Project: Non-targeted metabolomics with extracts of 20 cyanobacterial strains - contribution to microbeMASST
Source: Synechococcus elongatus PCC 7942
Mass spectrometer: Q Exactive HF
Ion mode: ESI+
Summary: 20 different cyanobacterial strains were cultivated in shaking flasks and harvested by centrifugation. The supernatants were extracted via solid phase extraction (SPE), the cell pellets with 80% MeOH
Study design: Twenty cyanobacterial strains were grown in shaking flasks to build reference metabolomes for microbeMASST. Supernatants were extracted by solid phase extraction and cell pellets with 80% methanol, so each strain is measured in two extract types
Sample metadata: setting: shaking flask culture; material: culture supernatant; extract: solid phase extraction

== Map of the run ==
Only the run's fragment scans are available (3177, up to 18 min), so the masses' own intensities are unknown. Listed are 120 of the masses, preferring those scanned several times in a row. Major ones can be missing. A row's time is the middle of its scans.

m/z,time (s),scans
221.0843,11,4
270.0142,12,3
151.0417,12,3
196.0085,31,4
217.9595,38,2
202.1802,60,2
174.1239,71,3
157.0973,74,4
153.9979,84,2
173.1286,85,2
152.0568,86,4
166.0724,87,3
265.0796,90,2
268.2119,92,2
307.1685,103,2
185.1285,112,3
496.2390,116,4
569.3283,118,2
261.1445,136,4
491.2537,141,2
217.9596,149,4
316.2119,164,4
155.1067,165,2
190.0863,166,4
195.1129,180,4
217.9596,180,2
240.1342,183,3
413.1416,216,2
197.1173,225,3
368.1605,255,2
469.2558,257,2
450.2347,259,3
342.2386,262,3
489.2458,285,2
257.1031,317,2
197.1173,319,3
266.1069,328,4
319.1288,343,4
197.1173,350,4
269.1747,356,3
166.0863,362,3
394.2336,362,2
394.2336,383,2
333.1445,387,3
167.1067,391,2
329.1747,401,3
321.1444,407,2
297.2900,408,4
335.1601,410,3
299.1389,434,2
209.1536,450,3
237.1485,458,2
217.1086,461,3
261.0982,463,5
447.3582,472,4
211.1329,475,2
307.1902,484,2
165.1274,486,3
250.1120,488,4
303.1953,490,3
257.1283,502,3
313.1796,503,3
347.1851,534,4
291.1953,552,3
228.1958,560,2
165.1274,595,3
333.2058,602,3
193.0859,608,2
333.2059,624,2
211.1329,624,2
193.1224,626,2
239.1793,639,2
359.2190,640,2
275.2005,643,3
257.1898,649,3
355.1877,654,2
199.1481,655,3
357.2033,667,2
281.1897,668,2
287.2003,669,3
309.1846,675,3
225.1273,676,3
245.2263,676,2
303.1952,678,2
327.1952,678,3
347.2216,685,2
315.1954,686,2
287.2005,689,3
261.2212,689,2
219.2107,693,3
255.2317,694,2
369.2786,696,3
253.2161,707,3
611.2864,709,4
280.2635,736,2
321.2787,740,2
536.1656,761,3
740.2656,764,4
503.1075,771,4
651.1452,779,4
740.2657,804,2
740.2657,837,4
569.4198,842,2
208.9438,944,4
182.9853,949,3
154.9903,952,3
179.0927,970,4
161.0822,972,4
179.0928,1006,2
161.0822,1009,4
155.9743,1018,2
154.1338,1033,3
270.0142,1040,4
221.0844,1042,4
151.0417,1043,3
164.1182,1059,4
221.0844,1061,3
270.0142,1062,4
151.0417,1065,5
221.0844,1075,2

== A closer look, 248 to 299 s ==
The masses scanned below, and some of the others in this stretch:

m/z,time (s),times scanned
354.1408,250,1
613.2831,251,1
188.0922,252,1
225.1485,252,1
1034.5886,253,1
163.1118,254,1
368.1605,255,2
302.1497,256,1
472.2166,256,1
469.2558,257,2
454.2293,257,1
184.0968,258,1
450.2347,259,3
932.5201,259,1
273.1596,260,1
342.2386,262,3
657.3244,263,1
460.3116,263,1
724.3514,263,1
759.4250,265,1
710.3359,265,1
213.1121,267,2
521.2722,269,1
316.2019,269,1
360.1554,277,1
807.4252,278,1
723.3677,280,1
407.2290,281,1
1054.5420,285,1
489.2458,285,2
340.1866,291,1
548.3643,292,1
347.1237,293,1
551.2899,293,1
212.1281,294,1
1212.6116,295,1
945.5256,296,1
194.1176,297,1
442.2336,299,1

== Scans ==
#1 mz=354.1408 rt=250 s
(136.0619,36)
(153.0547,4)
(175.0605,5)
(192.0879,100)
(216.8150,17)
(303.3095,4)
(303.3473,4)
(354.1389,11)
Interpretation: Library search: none. Candidate ion formulas, none certain: C14H20N5O6+, score 0.79. Top candidate: [M+H]+ of C14H19N5O6. If C14H20N5O6+: fragment formulas: 175.0605 C7H11O5+, 153.0547 C8H9O3+, 136.0619 C5H6N5+. Neutral losses: C6H10O5 to 192.0879.

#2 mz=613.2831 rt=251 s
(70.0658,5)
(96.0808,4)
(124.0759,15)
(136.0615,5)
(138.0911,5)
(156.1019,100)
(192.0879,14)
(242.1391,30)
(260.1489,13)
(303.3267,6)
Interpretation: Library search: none. No formula scored well. Low-mass fragments fit 156.1019 C8H14NO2+, 124.0759 C7H10NO+.

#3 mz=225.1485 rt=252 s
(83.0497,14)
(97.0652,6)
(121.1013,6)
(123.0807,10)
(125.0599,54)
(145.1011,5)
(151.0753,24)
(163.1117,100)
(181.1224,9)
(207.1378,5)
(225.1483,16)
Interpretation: Ion formula C13H21O3+; adduct and structure open. (p = 1.00).
Peak assignments: 225.1483: precursor; 207.1378: C13H19O2+; 181.1224: C11H17O2+; 163.1117: C11H15O+; 151.0753: C9H11O2+; 145.1011: C11H13+; 125.0599: C7H9O2+; 123.0807: C8H11O+; 121.1013: C9H13+; 97.0652: C6H9O+; 83.0497: C5H7O+

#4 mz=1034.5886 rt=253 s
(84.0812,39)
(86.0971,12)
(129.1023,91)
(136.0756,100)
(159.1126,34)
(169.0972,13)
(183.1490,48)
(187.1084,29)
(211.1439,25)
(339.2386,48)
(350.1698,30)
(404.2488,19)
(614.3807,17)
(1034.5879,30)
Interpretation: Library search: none. No formula scored well. Low-mass fragments fit 169.0972 C8H13N2O2+, 136.0756 C8H10NO+, 129.1023 C6H13N2O+, 86.0971 C5H12N+, 84.0812 C5H10N+. Possible markers: 136.0756 (tyrosine immonium), 84.0812 (lysine or pipecolate immonium).

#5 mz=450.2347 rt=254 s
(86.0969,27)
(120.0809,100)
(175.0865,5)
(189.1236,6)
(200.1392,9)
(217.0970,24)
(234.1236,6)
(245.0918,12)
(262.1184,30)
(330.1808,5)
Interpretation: C21H32N5O6+; most likely C21H31N5O6 as [M+H]+. No structure assigned. (p = 0.99). Likely class: Polypeptides.
Structure candidates for C21H31N5O6 [M+H]+, most likely first: CCC(C)C(NC(=O)C(CC(N)=O)NC(=O)C(N)Cc1ccccc1)C(=O)NCC(=O)O (in silico): 0.12; none of these: 0.88
Peak assignments: 262.1184: C13H16N3O3+; 245.0918: C13H13N2O3+; 234.1236: C12H16N3O2+; 217.0970: C12H13N2O2+; 200.1392: C9H18N3O2+; 189.1236: C8H17N2O3+; 175.0865: C10H11N2O+; 120.0809: C8H10N+; 86.0969: C5H12N+

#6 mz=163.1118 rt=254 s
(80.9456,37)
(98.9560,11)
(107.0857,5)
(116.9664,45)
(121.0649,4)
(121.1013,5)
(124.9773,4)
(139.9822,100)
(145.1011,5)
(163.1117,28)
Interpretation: Best ion formula, uncertain: C11H15O+. Much of the strong signal is not assigned to this ion.

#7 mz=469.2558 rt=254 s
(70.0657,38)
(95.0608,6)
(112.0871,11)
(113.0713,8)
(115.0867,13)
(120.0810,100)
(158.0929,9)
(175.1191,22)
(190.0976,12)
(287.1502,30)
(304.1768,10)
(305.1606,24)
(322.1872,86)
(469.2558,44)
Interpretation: [M+H]+ of C24H32N6O4; a weak lead is Phe-Arg-Phe, NC(N)=NCCCC(NC(=O)C(N)Cc1ccccc1)C(=O)NC(Cc1ccccc1)C(=O)O or something close to it. (p = 0.53). Likely class: Polypeptides.
Peak assignments: 469.2558: precursor; 322.1872: C15H24N5O3+; 304.1768: C15H22N5O2+; 287.1502: C15H19N4O2+; 190.0976: C10H12N3O+; 175.1191: C6H15N4O2+; 158.0929: C6H12N3O2+; 120.0810: C8H10N+; 115.0867: C5H11N2O+; 113.0713: C5H9N2O+; 112.0871: C5H10N3+; 95.0608: C5H7N2+; 70.0657: C4H8N+

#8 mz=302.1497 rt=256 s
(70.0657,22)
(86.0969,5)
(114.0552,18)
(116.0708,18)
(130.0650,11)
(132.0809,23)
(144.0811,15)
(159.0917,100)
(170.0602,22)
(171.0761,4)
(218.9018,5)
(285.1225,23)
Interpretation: Formula C16H19N3O3, ion [M+H]+. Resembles trp-pro (NC(Cc1c[nH]c2ccccc12)C(=O)N1CCCC1C(=O)O) but not peak for peak; possibly an isomer. (Organic acids and derivatives / Carboxylic acids and derivatives).
Peak assignments: 170.0602: C11H8NO+; 159.0917: C10H11N2+; 144.0811: C10H10N+; 132.0809: C9H10N+

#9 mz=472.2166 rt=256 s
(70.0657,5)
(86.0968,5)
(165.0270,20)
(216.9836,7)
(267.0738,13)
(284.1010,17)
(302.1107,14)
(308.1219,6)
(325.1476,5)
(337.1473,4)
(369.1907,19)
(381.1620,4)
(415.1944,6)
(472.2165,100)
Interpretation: Appears at about the same time as scan 5, and the two masses fit one molecule, C21H31N5O6, as [M+H]+ there and [M+Na]+ here. The ion is then C21H31N5NaO6+.
Peak assignments: 472.2165: precursor; 381.1620: C14H24N5NaO6+•; 369.1907: C18H26N4NaO3+; 308.1219: C12H19N3NaO5+; 302.1107: C10H16N5O6+; 284.1010: C13H15N3NaO3+; 165.0270: C5H6N2NaO3+; 86.0968: C5H12N+; 70.0657: C4H8N+

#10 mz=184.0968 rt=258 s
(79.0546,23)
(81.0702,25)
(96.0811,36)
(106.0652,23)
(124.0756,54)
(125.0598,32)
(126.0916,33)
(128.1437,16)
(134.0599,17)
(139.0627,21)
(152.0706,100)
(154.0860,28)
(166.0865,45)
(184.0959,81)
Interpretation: Ion formula C9H14NO3+; adduct and structure open. (p = 1.00).
Structure candidates for C9H13NO3 [M+H]+, most likely first: Ginkgotoxin, COCc1c(CO)cnc(C)c1O: 0.48; 3-acetyl-5-methoxy-4,5-dimethyl-1H-pyrrol-2-one, COC1(C)NC(=O)C(C(C)=O)=C1C: 0.04; none of these: 0.48
Peak assignments: 184.0959: precursor; 166.0865: C9H12NO2+; 154.0860: C8H12NO2+; 152.0706: C8H10NO2+; 139.0627: C7H9NO2+•; 134.0599: C8H8NO+; 126.0916: C7H12NO+; 125.0598: C7H9O2+; 124.0756: C7H10NO+; 106.0652: C7H8N+; 96.0811: C6H10N+; 81.0702: C6H9+; 79.0546: C6H7+

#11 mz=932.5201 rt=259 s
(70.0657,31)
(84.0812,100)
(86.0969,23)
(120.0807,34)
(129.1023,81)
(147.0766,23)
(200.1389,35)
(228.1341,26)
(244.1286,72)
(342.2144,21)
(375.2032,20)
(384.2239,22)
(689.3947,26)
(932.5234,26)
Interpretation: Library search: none. No formula scored well. Low-mass fragments fit 147.0766 C5H11N2O3+, 129.1023 C6H13N2O+, 120.0807 C8H10N+, 86.0969 C5H12N+, 84.0812 C5H10N+, 70.0657 C4H8N+. Possible markers: 120.0807 (phenylalanine immonium), 86.0969 (leucine or isoleucine immonium), 84.0812 (lysine or pipecolate immonium).

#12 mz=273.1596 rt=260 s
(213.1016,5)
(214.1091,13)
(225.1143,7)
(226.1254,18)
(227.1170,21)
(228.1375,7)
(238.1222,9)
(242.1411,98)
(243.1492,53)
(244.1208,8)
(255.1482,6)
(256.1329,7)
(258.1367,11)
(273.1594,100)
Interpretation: C16H21N2O2+; most likely C16H20N2O2 as [M+H]+. No structure assigned. (p = 0.96).
Peak assignments: 273.1594: precursor; 258.1367: C15H18N2O2+•; 256.1329: C16H18NO2+; 243.1492: C15H19N2O+; 242.1411: C15H18N2O+•

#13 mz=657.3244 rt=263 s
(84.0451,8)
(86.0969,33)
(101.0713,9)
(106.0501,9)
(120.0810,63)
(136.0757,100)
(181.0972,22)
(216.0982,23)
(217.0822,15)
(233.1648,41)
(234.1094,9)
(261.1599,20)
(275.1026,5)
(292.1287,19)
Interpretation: Best ion formula, uncertain: C32H45N6O9+. (p = 0.58).
Peak assignments: 292.1287: C12H16N6O3+•; 275.1026: C14H15N2O4+; 261.1599: C15H21N2O2+; 234.1094: C8H16N3O5+; 233.1648: C14H21N2O+; 217.0822: C8H13N2O5+; 216.0982: C8H14N3O4+; 181.0972: C9H13N2O2+; 136.0757: C8H10NO+; 120.0810: C8H10N+; 106.0501: C3H8NO3+; 101.0713: C4H9N2O+; 86.0969: C5H12N+; 84.0451: C4H6NO+

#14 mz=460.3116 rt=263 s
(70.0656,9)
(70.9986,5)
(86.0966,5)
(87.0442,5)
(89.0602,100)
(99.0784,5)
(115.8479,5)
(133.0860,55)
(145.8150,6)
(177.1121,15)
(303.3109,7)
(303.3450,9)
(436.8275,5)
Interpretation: C20H46NO10+; most likely C20H42O10 as [M+NH4]+. No structure assigned. (p = 0.95). Likely class: Organooxygen compounds.
Structure candidates for C20H42O10 [M+NH4]+, most likely first: OCCOCCOCCOCCOCCCCOCCOCCOCCOCCO: 0.48; PEG-10EO, CCOCCOCCOCCOCCOCCOCCOCCOCCOCCO: 0.08; none of these: 0.44
Peak assignments: 177.1121: C8H17O4+; 133.0860: C6H13O3+; 89.0602: C4H9O2+; 87.0442: C4H7O2+

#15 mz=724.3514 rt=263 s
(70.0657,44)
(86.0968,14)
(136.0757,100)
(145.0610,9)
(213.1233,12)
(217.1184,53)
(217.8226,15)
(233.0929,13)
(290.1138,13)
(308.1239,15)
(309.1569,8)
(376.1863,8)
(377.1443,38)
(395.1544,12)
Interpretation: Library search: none. No formula scored well. Low-mass fragments fit 145.0610 C5H9N2O3+, 136.0757 C8H10NO+, 86.0968 C5H12N+, 70.0657 C4H8N+. Possible markers: 136.0757 (tyrosine immonium), 70.0657 (proline immonium).

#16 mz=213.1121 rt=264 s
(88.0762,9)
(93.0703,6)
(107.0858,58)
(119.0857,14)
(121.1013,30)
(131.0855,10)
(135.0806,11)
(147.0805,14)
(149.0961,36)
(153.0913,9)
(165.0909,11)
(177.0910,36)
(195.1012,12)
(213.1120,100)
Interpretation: C11H17O4+; most likely C11H16O4 as [M+H]+. No structure assigned. (p = 0.90).
Peak assignments: 213.1120: precursor; 195.1012: C11H15O3+; 177.0910: C11H13O2+; 165.0909: C10H13O2+; 153.0913: C9H13O2+; 149.0961: C10H13O+; 147.0805: C10H11O+; 135.0806: C9H11O+; 131.0855: C10H11+; 121.1013: C9H13+; 119.0857: C9H11+; 107.0858: C8H11+; 93.0703: C7H9+

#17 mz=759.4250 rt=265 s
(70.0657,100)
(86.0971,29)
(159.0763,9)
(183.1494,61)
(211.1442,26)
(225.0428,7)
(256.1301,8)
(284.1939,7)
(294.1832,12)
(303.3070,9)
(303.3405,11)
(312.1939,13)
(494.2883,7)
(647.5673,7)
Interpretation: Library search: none. No formula scored well. Low-mass fragments fit 86.0971 C5H12N+, 70.0657 C4H8N+. Possible markers: 86.0971 (leucine or isoleucine immonium), 70.0657 (proline immonium).

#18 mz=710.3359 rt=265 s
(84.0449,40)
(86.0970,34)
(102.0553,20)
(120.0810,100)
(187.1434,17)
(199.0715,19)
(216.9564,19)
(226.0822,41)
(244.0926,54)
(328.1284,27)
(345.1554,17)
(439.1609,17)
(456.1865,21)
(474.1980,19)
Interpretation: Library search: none. No formula scored well. Low-mass fragments fit 120.0810 C8H10N+, 102.0553 C4H8NO2+, 86.0970 C5H12N+, 84.0449 C4H6NO+. Possible markers: 120.0810 (phenylalanine immonium), 86.0970 (leucine or isoleucine immonium), 84.0449 (glutamate or glutamine fragment).

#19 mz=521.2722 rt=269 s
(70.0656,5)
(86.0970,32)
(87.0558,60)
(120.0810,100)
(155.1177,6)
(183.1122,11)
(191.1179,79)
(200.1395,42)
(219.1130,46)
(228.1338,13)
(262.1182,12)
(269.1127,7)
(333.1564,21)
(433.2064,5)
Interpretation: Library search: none. Candidate ion formulas, none certain: C24H37N6O7+, score 0.09. Low-mass fragments fit 120.0810 C8H10N+, 87.0558 C3H7N2O+, 86.0970 C5H12N+, 70.0656 C4H8N+. Possible markers: 120.0810 (phenylalanine immonium), 86.0970 (leucine or isoleucine immonium).

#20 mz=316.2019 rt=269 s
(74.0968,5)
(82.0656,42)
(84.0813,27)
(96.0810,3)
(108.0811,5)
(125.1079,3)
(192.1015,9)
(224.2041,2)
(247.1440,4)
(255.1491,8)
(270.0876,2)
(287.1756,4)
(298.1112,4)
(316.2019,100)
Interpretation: C18H26N3O2+; most likely C18H25N3O2 as [M+H]+. No structure assigned. (p = 0.85).
Peak assignments: 316.2019: precursor; 287.1756: C17H23N2O2+; 255.1491: C16H19N2O+; 247.1440: C14H19N2O2+; 192.1015: C11H14NO2+; 125.1079: C7H13N2+; 108.0811: C7H10N+; 96.0810: C6H10N+; 84.0813: C5H10N+; 82.0656: C5H8N+; 74.0968: C4H12N+

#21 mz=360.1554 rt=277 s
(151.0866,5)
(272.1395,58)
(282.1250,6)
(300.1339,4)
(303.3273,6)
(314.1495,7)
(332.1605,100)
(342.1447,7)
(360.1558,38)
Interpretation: C18H22N3O5+; most likely C18H21N3O5 as [M+H]+. No structure assigned. (p = 0.78).
Peak assignments: 360.1558: precursor; 342.1447: C18H20N3O4+; 332.1605: C17H22N3O4+; 282.1250: C16H16N3O2+; 272.1395: C15H18N3O2+; 151.0866: C8H11N2O+

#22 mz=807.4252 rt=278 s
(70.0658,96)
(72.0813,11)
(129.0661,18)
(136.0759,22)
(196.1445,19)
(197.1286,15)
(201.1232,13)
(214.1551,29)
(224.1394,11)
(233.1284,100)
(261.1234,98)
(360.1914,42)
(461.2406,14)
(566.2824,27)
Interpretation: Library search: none. No formula scored well. Low-mass fragments fit 136.0759 C8H10NO+, 129.0661 C5H9N2O2+, 72.0813 C4H10N+, 70.0658 C4H8N+. Possible markers: 136.0759 (tyrosine immonium), 70.0658 (proline immonium).

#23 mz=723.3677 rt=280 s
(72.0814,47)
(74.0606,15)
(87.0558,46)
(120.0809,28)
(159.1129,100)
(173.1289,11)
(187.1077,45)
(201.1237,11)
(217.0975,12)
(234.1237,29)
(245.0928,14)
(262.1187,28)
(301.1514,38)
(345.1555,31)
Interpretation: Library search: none. No formula scored well. Low-mass fragments fit 173.1289 C8H17N2O2+, 159.1129 C7H15N2O2+, 120.0809 C8H10N+, 87.0558 C3H7N2O+, 74.0606 C3H8NO+, 72.0814 C4H10N+. Possible markers: 120.0809 (phenylalanine immonium).

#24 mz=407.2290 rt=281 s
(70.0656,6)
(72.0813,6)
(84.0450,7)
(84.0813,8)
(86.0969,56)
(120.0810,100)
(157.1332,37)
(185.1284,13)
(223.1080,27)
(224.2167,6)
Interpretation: C20H31N4O5+; most likely C20H30N4O5 as [M+H]+. No structure assigned. (p = 0.97). Likely class: Polypeptides.
Structure candidates for C20H30N4O5 [M+H]+, most likely first: CC(C)CC(NC(=O)C(C)N)C(=O)NC(Cc1ccccc1)C(=O)NCC(=O)O (in silico): 0.12; none of these: 0.88
Peak assignments: 223.1080: C11H15N2O3+; 185.1284: C9H17N2O2+; 157.1332: C8H17N2O+; 120.0810: C8H10N+; 86.0969: C5H12N+; 84.0813: C5H10N+; 84.0450: C4H6NO+; 72.0813: C4H10N+; 70.0656: C4H8N+

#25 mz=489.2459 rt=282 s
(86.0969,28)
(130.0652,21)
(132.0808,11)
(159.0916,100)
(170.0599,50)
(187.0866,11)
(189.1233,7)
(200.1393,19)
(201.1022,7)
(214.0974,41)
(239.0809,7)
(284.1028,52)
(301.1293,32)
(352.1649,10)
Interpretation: C23H33N6O6+; most likely C23H32N6O6 as [M+H]+. No structure assigned. (p = 0.98). Likely class: Polypeptides.
Peak assignments: 352.1649: C18H20N6O2+•; 301.1293: C15H17N4O3+; 284.1028: C15H14N3O3+; 214.0974: C12H12N3O+; 201.1022: C12H13N2O+; 200.1393: C9H18N3O2+; 189.1233: C8H17N2O3+; 187.0866: C11H11N2O+; 170.0599: C11H8NO+; 159.0916: C10H11N2+; 132.0808: C9H10N+; 130.0652: C9H8N+; 86.0969: C5H12N+

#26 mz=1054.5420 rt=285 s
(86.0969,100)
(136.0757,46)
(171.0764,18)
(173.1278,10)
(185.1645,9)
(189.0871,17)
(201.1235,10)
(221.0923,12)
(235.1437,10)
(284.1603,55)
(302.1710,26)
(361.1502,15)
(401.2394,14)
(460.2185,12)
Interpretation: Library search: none. No formula scored well. Low-mass fragments fit 171.0764 C7H11N2O3+, 136.0757 C8H10NO+, 86.0969 C5H12N+. Possible markers: 136.0757 (tyrosine immonium), 86.0969 (leucine or isoleucine immonium).

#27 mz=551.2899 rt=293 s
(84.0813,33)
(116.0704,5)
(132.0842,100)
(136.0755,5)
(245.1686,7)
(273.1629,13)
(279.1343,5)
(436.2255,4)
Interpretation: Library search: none. No formula scored well. Low-mass fragments fit 116.0704 C5H10NO2+, 84.0813 C5H10N+. Possible markers: 84.0813 (lysine or pipecolate immonium).

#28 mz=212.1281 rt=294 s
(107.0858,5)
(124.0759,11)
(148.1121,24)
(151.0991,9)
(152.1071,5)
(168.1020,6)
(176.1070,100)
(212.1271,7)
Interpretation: C11H18NO3+; most likely C11H17NO3 as [M+H]+. No structure assigned. (p = 0.97).
Peak assignments: 212.1271: precursor; 176.1070: C11H14NO+; 168.1020: C9H14NO2+; 152.1071: C9H14NO+; 148.1121: C10H14N+; 124.0759: C7H10NO+; 107.0858: C8H11+

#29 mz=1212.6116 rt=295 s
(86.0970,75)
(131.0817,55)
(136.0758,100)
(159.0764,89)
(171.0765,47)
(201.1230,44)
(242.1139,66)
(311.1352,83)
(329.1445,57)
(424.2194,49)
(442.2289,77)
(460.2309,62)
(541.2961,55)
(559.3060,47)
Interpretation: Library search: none. No formula scored well. Low-mass fragments fit 171.0765 C7H11N2O3+, 159.0764 C6H11N2O3+, 136.0758 C8H10NO+, 131.0817 C5H11N2O2+, 86.0970 C5H12N+. Possible markers: 136.0758 (tyrosine immonium), 86.0970 (leucine or isoleucine immonium).

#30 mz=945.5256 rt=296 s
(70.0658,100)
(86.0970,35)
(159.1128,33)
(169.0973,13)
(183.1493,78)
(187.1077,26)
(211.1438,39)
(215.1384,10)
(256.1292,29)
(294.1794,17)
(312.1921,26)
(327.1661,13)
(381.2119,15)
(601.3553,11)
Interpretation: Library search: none. No formula scored well. Low-mass fragments fit 169.0973 C8H13N2O2+, 159.1128 C7H15N2O2+, 86.0970 C5H12N+, 70.0658 C4H8N+. Possible markers: 86.0970 (leucine or isoleucine immonium), 70.0658 (proline immonium).

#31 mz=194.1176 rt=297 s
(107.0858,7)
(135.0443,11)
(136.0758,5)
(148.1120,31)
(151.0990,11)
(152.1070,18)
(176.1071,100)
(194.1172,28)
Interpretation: Elutes with scan 28, and together they fit one molecule, C11H17NO3, as [M+H]+ there and [M+H-H2O]+ here. So this ion is probably C11H16NO2+.
Structure candidates for C11H15NO2 [M+H]+, most likely first: CC(=O)C1=C(C)NC(C)=C(C(C)=O)C1: 0.21; none of these: 0.79
Peak assignments: 194.1172: precursor; 176.1071: C11H14NO+; 152.1070: C9H14NO+; 151.0990: C9H13NO+•; 148.1120: C10H14N+; 136.0758: C8H10NO+; 135.0443: C8H7O2+; 107.0858: C8H11+

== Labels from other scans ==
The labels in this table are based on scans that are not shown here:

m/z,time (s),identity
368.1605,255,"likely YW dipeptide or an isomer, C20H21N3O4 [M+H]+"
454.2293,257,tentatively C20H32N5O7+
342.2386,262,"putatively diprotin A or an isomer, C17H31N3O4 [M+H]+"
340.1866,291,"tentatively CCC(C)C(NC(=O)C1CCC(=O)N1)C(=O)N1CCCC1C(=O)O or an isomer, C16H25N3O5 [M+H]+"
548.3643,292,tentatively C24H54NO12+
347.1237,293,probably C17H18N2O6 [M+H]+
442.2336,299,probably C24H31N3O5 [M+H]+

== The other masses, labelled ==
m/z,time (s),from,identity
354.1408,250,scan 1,no label
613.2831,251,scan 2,no label
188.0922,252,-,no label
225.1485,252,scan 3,C13H21O3+
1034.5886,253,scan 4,no label
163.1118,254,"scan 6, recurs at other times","tentatively C11H15O+ (the spectrum may be mixed) (perhaps background, or a peak's tail)"
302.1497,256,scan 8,"tentatively trp-pro or an isomer, C16H19N3O3 [M+H]+"
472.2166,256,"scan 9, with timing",probably [M+Na]+ of the molecule that gives 450.2347 (C21H31N5O6)
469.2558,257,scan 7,"tentatively Phe-Arg-Phe or an isomer, C24H32N6O4 [M+H]+"
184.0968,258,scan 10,C9H14NO3+
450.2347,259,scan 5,probably C21H31N5O6 [M+H]+
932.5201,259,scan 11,no label
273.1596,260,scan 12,probably C16H20N2O2 [M+H]+
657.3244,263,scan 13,tentatively C32H45N6O9+
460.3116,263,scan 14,probably C20H42O10 [M+NH4]+
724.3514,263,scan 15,no label
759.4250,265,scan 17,no label
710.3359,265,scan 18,no label
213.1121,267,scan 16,probably C11H16O4 [M+H]+
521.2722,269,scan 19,no label
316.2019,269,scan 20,probably C18H25N3O2 [M+H]+
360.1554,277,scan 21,probably C18H21N3O5 [M+H]+
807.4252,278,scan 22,no label
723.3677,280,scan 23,no label
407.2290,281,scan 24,probably C20H30N4O5 [M+H]+
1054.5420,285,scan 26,no label
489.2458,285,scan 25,probably C23H32N6O6 [M+H]+
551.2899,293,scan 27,no label
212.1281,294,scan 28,probably C11H17NO3 [M+H]+
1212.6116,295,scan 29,no label
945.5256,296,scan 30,no label
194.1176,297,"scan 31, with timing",probably [M+H-H2O]+ of the molecule that gives 212.1281 (C11H17NO3)

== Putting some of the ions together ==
- At 259 s, 2 masses probably come from one molecule, C21H31N5O6: 450.2347 [M+H]+ and 472.2166 [M+Na]+.
- At 294 s, 2 masses probably come from one molecule, C11H17NO3: 212.1281 [M+H]+ and 194.1176 [M+H-H2O]+.